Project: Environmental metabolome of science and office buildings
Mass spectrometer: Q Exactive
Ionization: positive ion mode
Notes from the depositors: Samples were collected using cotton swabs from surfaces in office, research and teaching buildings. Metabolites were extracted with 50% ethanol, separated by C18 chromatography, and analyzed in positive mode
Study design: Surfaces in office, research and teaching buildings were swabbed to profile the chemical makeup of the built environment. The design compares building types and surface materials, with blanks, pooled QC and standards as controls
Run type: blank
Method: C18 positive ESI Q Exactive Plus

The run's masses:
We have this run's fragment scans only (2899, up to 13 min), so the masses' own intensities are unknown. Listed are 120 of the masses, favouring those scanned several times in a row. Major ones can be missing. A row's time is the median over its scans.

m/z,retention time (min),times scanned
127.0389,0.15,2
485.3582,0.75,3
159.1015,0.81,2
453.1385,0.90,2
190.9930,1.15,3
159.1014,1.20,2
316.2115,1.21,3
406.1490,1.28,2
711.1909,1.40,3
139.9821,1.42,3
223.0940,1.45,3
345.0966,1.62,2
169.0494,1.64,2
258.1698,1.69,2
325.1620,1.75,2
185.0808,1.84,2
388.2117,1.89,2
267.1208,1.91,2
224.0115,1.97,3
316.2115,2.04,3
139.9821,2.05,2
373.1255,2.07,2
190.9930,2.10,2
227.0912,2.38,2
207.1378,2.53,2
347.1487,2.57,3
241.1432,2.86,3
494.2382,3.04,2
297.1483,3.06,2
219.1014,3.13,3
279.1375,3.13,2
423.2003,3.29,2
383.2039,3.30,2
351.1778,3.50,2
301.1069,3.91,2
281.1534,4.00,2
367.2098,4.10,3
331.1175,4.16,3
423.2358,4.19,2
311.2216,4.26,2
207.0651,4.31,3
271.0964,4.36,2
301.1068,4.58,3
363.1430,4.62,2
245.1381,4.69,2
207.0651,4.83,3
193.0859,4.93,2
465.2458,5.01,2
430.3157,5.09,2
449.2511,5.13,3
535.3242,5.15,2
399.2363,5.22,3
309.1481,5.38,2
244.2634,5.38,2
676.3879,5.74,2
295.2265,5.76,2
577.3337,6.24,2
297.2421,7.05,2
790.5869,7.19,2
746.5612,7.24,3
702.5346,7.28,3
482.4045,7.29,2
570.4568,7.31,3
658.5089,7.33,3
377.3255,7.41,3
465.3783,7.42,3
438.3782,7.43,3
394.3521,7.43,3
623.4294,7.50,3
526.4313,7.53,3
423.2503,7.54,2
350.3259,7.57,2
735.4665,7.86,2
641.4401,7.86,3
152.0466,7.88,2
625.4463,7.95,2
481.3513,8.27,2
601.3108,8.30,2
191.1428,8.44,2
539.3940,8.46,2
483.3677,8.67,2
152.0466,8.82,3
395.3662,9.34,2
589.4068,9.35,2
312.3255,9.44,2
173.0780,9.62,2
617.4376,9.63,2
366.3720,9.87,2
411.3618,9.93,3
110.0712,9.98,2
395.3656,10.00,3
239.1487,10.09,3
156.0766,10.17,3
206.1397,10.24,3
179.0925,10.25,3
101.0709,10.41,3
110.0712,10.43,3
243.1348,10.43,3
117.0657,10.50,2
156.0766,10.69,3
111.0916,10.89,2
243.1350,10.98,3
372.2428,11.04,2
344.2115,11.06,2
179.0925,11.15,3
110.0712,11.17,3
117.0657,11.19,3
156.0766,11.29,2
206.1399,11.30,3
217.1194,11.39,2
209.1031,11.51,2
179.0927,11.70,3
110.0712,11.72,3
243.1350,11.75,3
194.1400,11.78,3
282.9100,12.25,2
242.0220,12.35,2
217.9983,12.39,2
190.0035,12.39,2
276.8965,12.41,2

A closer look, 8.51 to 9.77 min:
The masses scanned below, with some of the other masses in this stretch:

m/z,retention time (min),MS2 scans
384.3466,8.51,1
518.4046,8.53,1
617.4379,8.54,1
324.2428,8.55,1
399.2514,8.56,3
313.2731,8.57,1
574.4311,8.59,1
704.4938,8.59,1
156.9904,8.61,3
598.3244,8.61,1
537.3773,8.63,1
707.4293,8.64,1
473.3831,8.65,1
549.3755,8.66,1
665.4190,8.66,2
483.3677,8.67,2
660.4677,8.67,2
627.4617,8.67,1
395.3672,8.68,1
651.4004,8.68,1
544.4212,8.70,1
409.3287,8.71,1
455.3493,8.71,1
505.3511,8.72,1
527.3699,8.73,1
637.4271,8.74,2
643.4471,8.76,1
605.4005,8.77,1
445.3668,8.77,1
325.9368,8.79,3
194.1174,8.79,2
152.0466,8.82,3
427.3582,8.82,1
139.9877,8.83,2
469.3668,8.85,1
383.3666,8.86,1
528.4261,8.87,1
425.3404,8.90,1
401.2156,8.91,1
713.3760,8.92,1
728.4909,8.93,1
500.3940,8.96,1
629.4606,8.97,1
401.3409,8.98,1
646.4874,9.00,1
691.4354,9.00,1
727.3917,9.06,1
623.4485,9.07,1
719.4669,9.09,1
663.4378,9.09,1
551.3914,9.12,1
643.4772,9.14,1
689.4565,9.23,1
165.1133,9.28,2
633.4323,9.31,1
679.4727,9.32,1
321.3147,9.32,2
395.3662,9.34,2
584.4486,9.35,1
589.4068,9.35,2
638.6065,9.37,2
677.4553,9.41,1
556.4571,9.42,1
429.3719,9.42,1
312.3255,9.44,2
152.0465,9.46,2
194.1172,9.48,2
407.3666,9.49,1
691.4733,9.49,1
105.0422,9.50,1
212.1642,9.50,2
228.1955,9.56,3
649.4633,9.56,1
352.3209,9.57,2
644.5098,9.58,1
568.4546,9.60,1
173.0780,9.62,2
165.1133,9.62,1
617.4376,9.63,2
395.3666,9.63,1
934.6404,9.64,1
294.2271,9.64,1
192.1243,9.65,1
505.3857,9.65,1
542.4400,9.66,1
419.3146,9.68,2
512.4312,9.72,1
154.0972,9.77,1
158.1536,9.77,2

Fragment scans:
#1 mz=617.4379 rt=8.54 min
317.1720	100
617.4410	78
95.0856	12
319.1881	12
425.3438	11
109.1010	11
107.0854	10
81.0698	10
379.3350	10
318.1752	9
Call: Low-mass fragments fit 109.1010 C8H13+, 107.0854 C8H11+, 95.0856 C7H11+, 81.0698 C6H9+.

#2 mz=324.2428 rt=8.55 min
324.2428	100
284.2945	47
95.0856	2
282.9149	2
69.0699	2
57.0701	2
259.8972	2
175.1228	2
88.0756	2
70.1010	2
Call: Tentative composition C21H30N3+.

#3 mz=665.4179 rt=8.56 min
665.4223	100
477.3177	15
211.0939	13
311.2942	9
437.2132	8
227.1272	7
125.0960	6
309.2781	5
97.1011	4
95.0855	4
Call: Low-mass fragments fit 97.1011 C7H13+, 95.0855 C7H11+.

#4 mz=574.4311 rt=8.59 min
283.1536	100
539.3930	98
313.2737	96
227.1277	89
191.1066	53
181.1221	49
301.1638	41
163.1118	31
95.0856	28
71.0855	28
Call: Tentative composition C31H60NO8+.
Fragment ions: m/z 539.3930 C31H55O7+ (H2O + NH3 lost); m/z 313.2737 C19H37O3+; m/z 301.1638 C15H25O6+; m/z 283.1536 C15H23O5+; m/z 227.1277 C12H19O4+; m/z 191.1066 C12H15O2+; m/z 181.1221 C11H17O2+; m/z 163.1118 C11H15O+; m/z 95.0856 C7H11+; m/z 71.0855 C5H11+

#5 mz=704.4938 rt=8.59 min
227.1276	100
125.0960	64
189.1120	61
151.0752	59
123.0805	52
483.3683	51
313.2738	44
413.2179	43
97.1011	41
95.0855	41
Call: Tentative composition C37H70NO11+.
Fragment ions: m/z 483.3683 C28H51O6+; m/z 313.2738 C19H37O3+; m/z 227.1276 C12H19O4+; m/z 189.1120 C9H17O4+; m/z 151.0752 C9H11O2+; m/z 123.0805 C8H11O+; m/z 97.1011 C7H13+; m/z 95.0855 C7H11+

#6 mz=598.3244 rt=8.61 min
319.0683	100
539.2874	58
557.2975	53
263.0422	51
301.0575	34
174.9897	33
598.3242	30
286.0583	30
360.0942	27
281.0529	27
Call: Not annotated.

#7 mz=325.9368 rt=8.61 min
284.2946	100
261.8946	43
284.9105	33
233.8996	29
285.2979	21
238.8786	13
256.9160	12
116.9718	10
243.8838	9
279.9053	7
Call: Reads as inorganic or metal-containing ion. Estimated probability 0.80.

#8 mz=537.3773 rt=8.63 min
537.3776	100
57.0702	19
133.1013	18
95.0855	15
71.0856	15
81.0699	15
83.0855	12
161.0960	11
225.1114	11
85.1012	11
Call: Tentative composition C29H54NaO7+.
Fragment ions: m/z 537.3776 C29H54NaO7+ (precursor); m/z 225.1114 C12H17O4+; m/z 161.0960 C11H13O+; m/z 133.1013 C10H13+; m/z 95.0855 C7H11+; m/z 85.1012 C6H13+; m/z 83.0855 C6H11+; m/z 81.0699 C6H9+; m/z 71.0856 C5H11+; m/z 57.0702 C4H9+

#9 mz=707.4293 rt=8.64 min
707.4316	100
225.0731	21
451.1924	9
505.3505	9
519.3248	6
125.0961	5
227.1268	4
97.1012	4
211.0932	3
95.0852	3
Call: Low-mass fragments fit 97.1012 C7H13+, 95.0852 C7H11+.

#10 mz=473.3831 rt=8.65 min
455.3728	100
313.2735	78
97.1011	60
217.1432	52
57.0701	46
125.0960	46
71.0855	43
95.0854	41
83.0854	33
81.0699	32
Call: Tentative composition C27H53O6+.
Fragment ions: m/z 455.3728 C27H51O5+ (H2O lost); m/z 313.2735 C19H37O3+ (C8H16O3 lost); m/z 217.1432 C11H21O4+; m/z 97.1011 C7H13+; m/z 95.0854 C7H11+; m/z 83.0854 C6H11+; m/z 81.0699 C6H9+; m/z 71.0855 C5H11+; m/z 57.0701 C4H9+

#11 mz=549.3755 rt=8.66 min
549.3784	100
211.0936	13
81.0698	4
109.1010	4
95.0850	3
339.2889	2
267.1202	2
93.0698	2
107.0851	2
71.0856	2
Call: Tentative composition C30H54NaO7+.
Fragment ions: m/z 549.3784 C30H54NaO7+ (precursor); m/z 339.2889 C21H39O3+; m/z 267.1202 C12H20NaO5+; m/z 211.0936 C9H16NaO4+; m/z 109.1010 C8H13+; m/z 107.0851 C8H11+; m/z 95.0850 C7H11+; m/z 93.0698 C7H9+; m/z 81.0698 C6H9+; m/z 71.0856 C5H11+

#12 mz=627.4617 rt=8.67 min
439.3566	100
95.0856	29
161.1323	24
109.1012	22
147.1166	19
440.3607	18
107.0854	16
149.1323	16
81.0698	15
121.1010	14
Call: Ion C39H63O6+, likely [M+H]+ of C39H62O6; structure open. This scan alone may not settle the call. Estimated probability 0.82.
Chance of each structure for C39H62O6 [M+H]+: C=C(C)C1CCC2(C(=O)OCC)CCC3(C)C(CCC4C5(C)CCC(OC(=O)CC(C)(C)CC(=O)O)C(C)(C)C5CCC43C)C12 (0.06); C=C(C)C1CCC2(C(=O)OCCC)CCC3(C)C(CCC4C5(C)CCC(OC(=O)CC(C)(C)C(=O)O)C(C)(C)C5CCC43C)C12 (0.05); CC1(C)CCC2(C(=O)O)CCC3(C)C(=CCC4C5(C)CCC(OC(=O)CCCCCCCC(=O)O)C(C)(C)C5CCC43C)C2C1 (in silico) (0.03); not listed (0.86)
Fragment ions: m/z 439.3566 C30H47O2+ (C9H16O4 lost); m/z 161.1323 C12H17+; m/z 149.1323 C11H17+; m/z 147.1166 C11H15+; m/z 121.1010 C9H13+; m/z 109.1012 C8H13+; m/z 107.0854 C8H11+; m/z 95.0856 C7H11+; m/z 81.0698 C6H9+

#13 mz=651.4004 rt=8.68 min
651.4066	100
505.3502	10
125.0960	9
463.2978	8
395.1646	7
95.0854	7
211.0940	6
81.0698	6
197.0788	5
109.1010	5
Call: Low-mass fragments fit 109.1010 C8H13+, 95.0854 C7H11+, 81.0698 C6H9+.

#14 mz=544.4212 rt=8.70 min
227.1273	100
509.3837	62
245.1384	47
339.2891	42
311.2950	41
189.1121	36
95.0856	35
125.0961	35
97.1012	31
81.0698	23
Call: Tentative composition C30H58NO7+.
Fragment ions: m/z 509.3837 C30H53O6+ (H2O + NH3 lost); m/z 339.2891 C21H39O3+; m/z 311.2950 C20H39O2+; m/z 245.1384 C12H21O5+; m/z 227.1273 C12H19O4+; m/z 189.1121 C9H17O4+; m/z 97.1012 C7H13+; m/z 95.0856 C7H11+; m/z 81.0698 C6H9+

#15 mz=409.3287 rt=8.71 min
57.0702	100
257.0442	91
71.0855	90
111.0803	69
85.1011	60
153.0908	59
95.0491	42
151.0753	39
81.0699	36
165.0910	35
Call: Low-mass fragments fit 165.0910 C10H13O2+, 151.0753 C9H11O2+, 111.0803 C7H11O+, 95.0491 C6H7O+, 85.1011 C6H13+, 81.0699 C6H9+, 71.0855 C5H11+, 57.0702 C4H9+.

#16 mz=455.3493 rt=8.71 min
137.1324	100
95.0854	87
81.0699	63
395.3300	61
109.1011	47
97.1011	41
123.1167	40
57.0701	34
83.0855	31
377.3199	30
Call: Ion C30H47O3+, likely [M+H]+ of C30H46O3; structure open. Estimated probability 0.80.
Fragment ions: m/z 395.3300 C28H43O+ (C2H4O2 lost); m/z 377.3199 C28H41+ (C2H6O3 lost); m/z 137.1324 C10H17+; m/z 123.1167 C9H15+; m/z 109.1011 C8H13+; m/z 97.1011 C7H13+; m/z 95.0854 C7H11+; m/z 83.0855 C6H11+; m/z 81.0699 C6H9+; m/z 57.0701 C4H9+

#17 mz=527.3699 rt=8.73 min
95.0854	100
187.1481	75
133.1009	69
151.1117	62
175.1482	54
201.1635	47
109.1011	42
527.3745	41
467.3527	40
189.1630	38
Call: Tentative formulas, best first: C31H52NaO5+ 0.30. Low-mass fragments fit 151.1117 C10H15O+, 133.1009 C10H13+, 109.1011 C8H13+, 95.0854 C7H11+.

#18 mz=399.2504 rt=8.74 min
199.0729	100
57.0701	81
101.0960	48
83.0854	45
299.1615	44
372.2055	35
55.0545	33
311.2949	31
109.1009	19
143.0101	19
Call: Tentatively Tri(butoxyethyl)phosphate, CCCCOCCOP(=O)(OCCOCCCC)OCCOCCCC (C18H39O7P, [M+H]+). Estimated probability 0.65.
Chance of each structure for C18H39O7P [M+H]+: Tri(butoxyethyl)phosphate, CCCCOCCOP(=O)(OCCOCCCC)OCCOCCCC (0.65); tris[2-(2-methylpropoxy)ethyl] phosphate, CC(C)COCCOP(=O)(OCCOCC(C)C)OCCOCC(C)C (0.03); tris(2-butan-2-yloxyethyl) phosphate, CCC(C)OCCOP(=O)(OCCOC(C)CC)OCCOC(C)CC (0.03); not listed (0.29)
Fragment ions: m/z 299.1615 C12H28O6P+ (C6H12O lost); m/z 199.0729 C6H16O5P+; m/z 143.0101 C2H8O5P+; m/z 109.1009 C8H13+; m/z 101.0960 C6H13O+; m/z 83.0854 C6H11+; m/z 57.0701 C4H9+; m/z 55.0545 C4H7+

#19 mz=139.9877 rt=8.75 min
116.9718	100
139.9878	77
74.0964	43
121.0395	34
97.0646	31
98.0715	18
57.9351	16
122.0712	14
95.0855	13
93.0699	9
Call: Reads as inorganic or metal-containing ion. This scan alone may not settle the call. Estimated probability 0.78.

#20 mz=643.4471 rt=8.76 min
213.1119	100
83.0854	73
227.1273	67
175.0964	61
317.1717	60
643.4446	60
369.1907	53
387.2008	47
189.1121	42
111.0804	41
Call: Low-mass fragments fit 111.0804 C7H11O+, 83.0854 C6H11+.

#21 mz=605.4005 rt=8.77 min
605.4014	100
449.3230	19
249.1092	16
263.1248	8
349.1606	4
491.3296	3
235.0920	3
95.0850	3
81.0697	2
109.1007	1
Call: Tentative composition C33H58NaO8+. Estimated probability 0.59.
Fragment ions: m/z 605.4014 C33H58NaO8+ (precursor); m/z 449.3230 C25H46NaO5+ (C8H12O3 lost); m/z 349.1606 C17H26NaO6+; m/z 263.1248 C13H20NaO4+; m/z 249.1092 C12H18NaO4+; m/z 109.1007 C8H13+; m/z 95.0850 C7H11+; m/z 81.0697 C6H9+

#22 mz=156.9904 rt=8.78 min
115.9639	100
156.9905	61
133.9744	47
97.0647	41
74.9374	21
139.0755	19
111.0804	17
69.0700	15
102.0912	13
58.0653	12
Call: Reads as inorganic or metal-containing ion. This scan alone may not settle the call. Estimated probability 0.78.

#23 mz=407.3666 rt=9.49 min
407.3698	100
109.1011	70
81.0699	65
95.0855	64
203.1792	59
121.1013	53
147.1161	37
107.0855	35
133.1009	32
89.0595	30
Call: Low-mass fragments fit 133.1009 C10H13+, 121.1013 C9H13+, 109.1011 C8H13+, 107.0855 C8H11+, 95.0855 C7H11+, 89.0595 C4H9O2+, 81.0699 C6H9+. Often a marker: 89.0595 (polyethylene glycol unit); isomers are possible.

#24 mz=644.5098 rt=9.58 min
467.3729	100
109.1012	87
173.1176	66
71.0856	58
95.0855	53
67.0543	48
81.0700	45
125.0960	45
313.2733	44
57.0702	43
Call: Tentative composition C36H70NO8+.
Fragment ions: m/z 467.3729 C28H51O5+ (C8H19NO3 lost); m/z 313.2733 C19H37O3+; m/z 173.1176 C9H17O3+; m/z 109.1012 C8H13+; m/z 95.0855 C7H11+; m/z 81.0700 C6H9+; m/z 71.0856 C5H11+; m/z 67.0543 C5H7+; m/z 57.0702 C4H9+

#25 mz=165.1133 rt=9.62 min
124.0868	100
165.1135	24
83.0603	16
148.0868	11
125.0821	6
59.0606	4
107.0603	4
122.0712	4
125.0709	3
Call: The ion is C8H13N4+. Estimated probability 1.00.
Fragment ions: m/z 165.1135 C8H13N4+ (precursor); m/z 148.0868 C8H10N3+ (NH3 lost); m/z 125.0821 C5H9N4+ (C3H4 lost); m/z 124.0868 C6H10N3+ (C2H3N lost); m/z 107.0603 C6H7N2+ (C2H6N2 lost); m/z 83.0603 C4H7N2+ (C4H6N2 lost); m/z 59.0606 C2H7N2+ (C6H6N2 lost)

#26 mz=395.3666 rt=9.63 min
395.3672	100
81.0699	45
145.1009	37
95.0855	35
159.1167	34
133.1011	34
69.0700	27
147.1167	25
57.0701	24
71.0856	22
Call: The ion is C29H47+. Estimated probability 0.99. Class: Steroids and steroid derivatives.
Fragment ions: m/z 395.3672 C29H47+ (precursor); m/z 159.1167 C12H15+; m/z 147.1167 C11H15+; m/z 145.1009 C11H13+; m/z 133.1011 C10H13+; m/z 95.0855 C7H11+; m/z 81.0699 C6H9+; m/z 71.0856 C5H11+; m/z 69.0700 C5H9+; m/z 57.0701 C4H9+

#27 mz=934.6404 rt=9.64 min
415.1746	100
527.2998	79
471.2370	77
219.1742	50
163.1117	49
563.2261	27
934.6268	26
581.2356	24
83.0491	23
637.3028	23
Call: [M+NH4]+ of C56H84O10, probably CC(C)(C)c1cc(CCC(=O)OCC(CO)(COC(=O)CCc2cc(C(C)(C)C)c(O)c(C(C)(C)C)c2)COC(=O)CCc2cc(C(C)(C)C)c(O)c(C(C)(C)C)c2)cc(C(C)(C)C)c1O. Estimated probability 0.75.
Chance of each structure for C56H84O10 [M+NH4]+: CC(C)(C)c1cc(CCC(=O)OCC(CO)(COC(=O)CCc2cc(C(C)(C)C)c(O)c(C(C)(C)C)c2)COC(=O)CCc2cc(C(C)(C)C)c(O)c(C(C)(C)C)c2)cc(C(C)(C)C)c1O (0.75); not listed (0.25)
Fragment ions: m/z 581.2356 C32H37O10+; m/z 527.2998 C31H43O7+; m/z 471.2370 C27H35O7+; m/z 415.1746 C23H27O7+; m/z 219.1742 C15H23O+ (piece *Cc1cc(C(C)(C)C)c(O)c(C(C)(C)C)c1); m/z 163.1117 C11H15O+; m/z 83.0491 C5H7O+

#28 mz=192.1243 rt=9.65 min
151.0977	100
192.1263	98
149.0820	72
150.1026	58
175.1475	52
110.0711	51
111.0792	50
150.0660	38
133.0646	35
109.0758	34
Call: Tentative formulas, best first: C9H14N5+ 0.67. Assuming C9H14N5+: assigned product ions: 151.0977 C7H11N4+, 150.1026 C8H12N3+, 149.0820 C7H9N4+, 110.0711 C5H8N3+, 109.0758 C6H9N2+.

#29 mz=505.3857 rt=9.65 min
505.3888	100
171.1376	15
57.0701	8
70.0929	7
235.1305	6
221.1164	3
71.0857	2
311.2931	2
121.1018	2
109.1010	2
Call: Low-mass fragments fit 171.1376 C10H19O2+, 109.1010 C8H13+, 71.0857 C5H11+, 57.0701 C4H9+.

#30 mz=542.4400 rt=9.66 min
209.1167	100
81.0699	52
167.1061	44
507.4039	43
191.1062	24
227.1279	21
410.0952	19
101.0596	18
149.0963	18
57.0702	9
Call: Ion C31H60NO6+, likely [M+NH4]+ of C31H56O6; structure open. This scan alone may not settle the call. Estimated probability 0.75.
Fragment ions: m/z 507.4039 C31H55O5+ (H2O + NH3 lost); m/z 227.1279 C12H19O4+; m/z 209.1167 C12H17O3+; m/z 191.1062 C12H15O2+; m/z 167.1061 C10H15O2+; m/z 149.0963 C10H13O+; m/z 101.0596 C5H9O2+; m/z 81.0699 C6H9+; m/z 57.0702 C4H9+

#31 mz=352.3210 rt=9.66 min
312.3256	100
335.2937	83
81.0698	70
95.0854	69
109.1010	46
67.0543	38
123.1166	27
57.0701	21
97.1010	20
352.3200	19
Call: The ion is C22H42NO2+. Estimated probability 0.98.
Fragment ions: m/z 352.3200 C22H42NO2+ (precursor); m/z 335.2937 C22H39O2+ (NH3 lost); m/z 123.1166 C9H15+; m/z 109.1010 C8H13+; m/z 97.1010 C7H13+; m/z 95.0854 C7H11+; m/z 81.0698 C6H9+; m/z 67.0543 C5H7+; m/z 57.0701 C4H9+

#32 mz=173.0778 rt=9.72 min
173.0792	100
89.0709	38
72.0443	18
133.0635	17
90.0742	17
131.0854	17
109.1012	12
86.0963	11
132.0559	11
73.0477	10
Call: Unassigned.

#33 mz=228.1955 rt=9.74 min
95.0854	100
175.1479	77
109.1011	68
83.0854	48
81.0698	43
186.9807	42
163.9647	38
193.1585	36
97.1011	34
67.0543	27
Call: The ion is C13H26NO2+. Estimated probability 1.00.
Fragment ions: m/z 193.1585 C13H21O+ (H2O + NH3 lost); m/z 175.1479 C13H19+ (2 H2O + NH3 lost); m/z 109.1011 C8H13+ (C5H13NO2 lost); m/z 97.1011 C7H13+ (C6H13NO2 lost); m/z 95.0854 C7H11+ (C6H15NO2 lost); m/z 83.0854 C6H11+ (C7H15NO2 lost); m/z 81.0698 C6H9+ (C7H17NO2 lost); m/z 67.0543 C5H7+ (C8H19NO2 lost)

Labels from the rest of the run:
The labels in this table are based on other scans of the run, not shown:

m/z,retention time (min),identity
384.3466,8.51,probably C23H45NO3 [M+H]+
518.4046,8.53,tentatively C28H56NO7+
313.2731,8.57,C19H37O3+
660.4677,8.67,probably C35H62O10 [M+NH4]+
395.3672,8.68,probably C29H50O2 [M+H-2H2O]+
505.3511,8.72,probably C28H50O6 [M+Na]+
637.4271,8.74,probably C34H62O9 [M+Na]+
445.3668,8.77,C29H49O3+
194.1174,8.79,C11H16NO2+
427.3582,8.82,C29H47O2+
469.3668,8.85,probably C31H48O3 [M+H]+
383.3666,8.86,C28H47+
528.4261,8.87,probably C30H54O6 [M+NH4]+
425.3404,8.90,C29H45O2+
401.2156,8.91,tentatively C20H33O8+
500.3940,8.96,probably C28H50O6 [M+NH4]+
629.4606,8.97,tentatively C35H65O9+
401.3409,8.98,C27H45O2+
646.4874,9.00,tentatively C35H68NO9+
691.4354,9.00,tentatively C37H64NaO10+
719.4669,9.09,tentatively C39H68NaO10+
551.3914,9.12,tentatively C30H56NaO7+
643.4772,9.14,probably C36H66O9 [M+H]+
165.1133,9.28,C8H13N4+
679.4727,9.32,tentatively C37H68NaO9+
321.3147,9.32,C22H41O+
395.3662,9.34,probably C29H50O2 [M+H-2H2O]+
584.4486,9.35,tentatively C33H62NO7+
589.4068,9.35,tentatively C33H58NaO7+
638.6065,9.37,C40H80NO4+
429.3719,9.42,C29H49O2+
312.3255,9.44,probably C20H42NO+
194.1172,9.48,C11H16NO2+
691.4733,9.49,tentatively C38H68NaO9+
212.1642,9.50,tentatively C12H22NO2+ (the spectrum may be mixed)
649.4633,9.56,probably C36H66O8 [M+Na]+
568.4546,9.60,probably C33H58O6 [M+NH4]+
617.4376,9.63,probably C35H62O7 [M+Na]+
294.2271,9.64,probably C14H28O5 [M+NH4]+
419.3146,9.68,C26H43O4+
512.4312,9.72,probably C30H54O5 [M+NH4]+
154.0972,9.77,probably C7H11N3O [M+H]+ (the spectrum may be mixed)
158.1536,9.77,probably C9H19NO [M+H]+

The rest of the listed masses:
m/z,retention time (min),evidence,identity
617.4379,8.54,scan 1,not assigned
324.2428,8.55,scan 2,tentatively C21H30N3+
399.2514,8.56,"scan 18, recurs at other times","tentatively Tri(butoxyethyl)phosphate, C18H39O7P [M+H]+, usually a lab contaminant (perhaps background, or a peak's tail)"
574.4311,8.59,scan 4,tentatively C31H60NO8+
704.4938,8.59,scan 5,tentatively C37H70NO11+
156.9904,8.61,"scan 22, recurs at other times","probably an inorganic or metal-containing ion (perhaps background, or a peak's tail)"
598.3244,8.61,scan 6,not assigned
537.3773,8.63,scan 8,tentatively C29H54NaO7+
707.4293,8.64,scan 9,not assigned
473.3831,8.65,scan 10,tentatively C27H53O6+
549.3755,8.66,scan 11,tentatively C30H54NaO7+
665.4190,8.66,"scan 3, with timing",probably [M+K]+ of the molecule that gives 627.4617 (C39H62O6)
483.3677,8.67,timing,probably [M+H]+ of the molecule that gives 505.3511 (C28H50O6)
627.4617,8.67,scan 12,probably C39H62O6 [M+H]+
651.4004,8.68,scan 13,not assigned
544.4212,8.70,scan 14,tentatively C30H58NO7+
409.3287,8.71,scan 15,not assigned
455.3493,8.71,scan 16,probably C30H46O3 [M+H]+
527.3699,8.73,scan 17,not assigned
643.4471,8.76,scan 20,not assigned
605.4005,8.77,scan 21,tentatively C33H58NaO8+
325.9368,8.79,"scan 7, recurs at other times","probably an inorganic or metal-containing ion (perhaps background, or a peak's tail)"
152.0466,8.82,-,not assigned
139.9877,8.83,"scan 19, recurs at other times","probably an inorganic or metal-containing ion (perhaps background, or a peak's tail)"
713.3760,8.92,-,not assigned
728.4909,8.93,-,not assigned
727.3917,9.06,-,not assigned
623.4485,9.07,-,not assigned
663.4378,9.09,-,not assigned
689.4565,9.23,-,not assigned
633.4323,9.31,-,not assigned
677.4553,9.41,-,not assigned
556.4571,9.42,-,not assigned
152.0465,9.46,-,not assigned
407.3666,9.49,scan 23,not assigned
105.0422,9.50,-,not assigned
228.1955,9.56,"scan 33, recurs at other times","C13H26NO2+ (perhaps background, or a peak's tail)"
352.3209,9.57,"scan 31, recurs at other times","C22H42NO2+ (perhaps background, or a peak's tail)"
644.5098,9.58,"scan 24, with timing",probably [M+NH4]+ of the molecule that gives 649.4633 (C36H66O8)
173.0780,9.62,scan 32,not assigned
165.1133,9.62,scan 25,C8H13N4+
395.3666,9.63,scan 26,C29H47+
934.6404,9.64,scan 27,"likely CC(C)(C)c1cc(CCC(=O)OCC(CO)(COC(=O)CCc2cc(C(C)(C)C)c(O)c(C(C)(C)C)c2)COC(=O)CCc2cc(C(C)(C)C)c(O)c(C(C)(C)C)c2)cc(C(C)(C)C)c1O, C56H84O10 [M+NH4]+, usually a lab contaminant"
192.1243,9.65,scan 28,not assigned
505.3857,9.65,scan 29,not assigned
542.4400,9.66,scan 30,probably C31H56O6 [M+NH4]+

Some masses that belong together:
- At 8.67 min, 2 masses probably come from one molecule, C39H62O6: 627.4617 [M+H]+ and 665.4190 [M+K]+.
- At 8.72 min, 2 masses probably come from one molecule, C28H50O6: 505.3511 [M+Na]+ and 483.3677 [M+H]+.
- At 9.56 min, 2 masses probably come from one molecule, C36H66O8: 649.4633 [M+Na]+ and 644.5098 [M+NH4]+.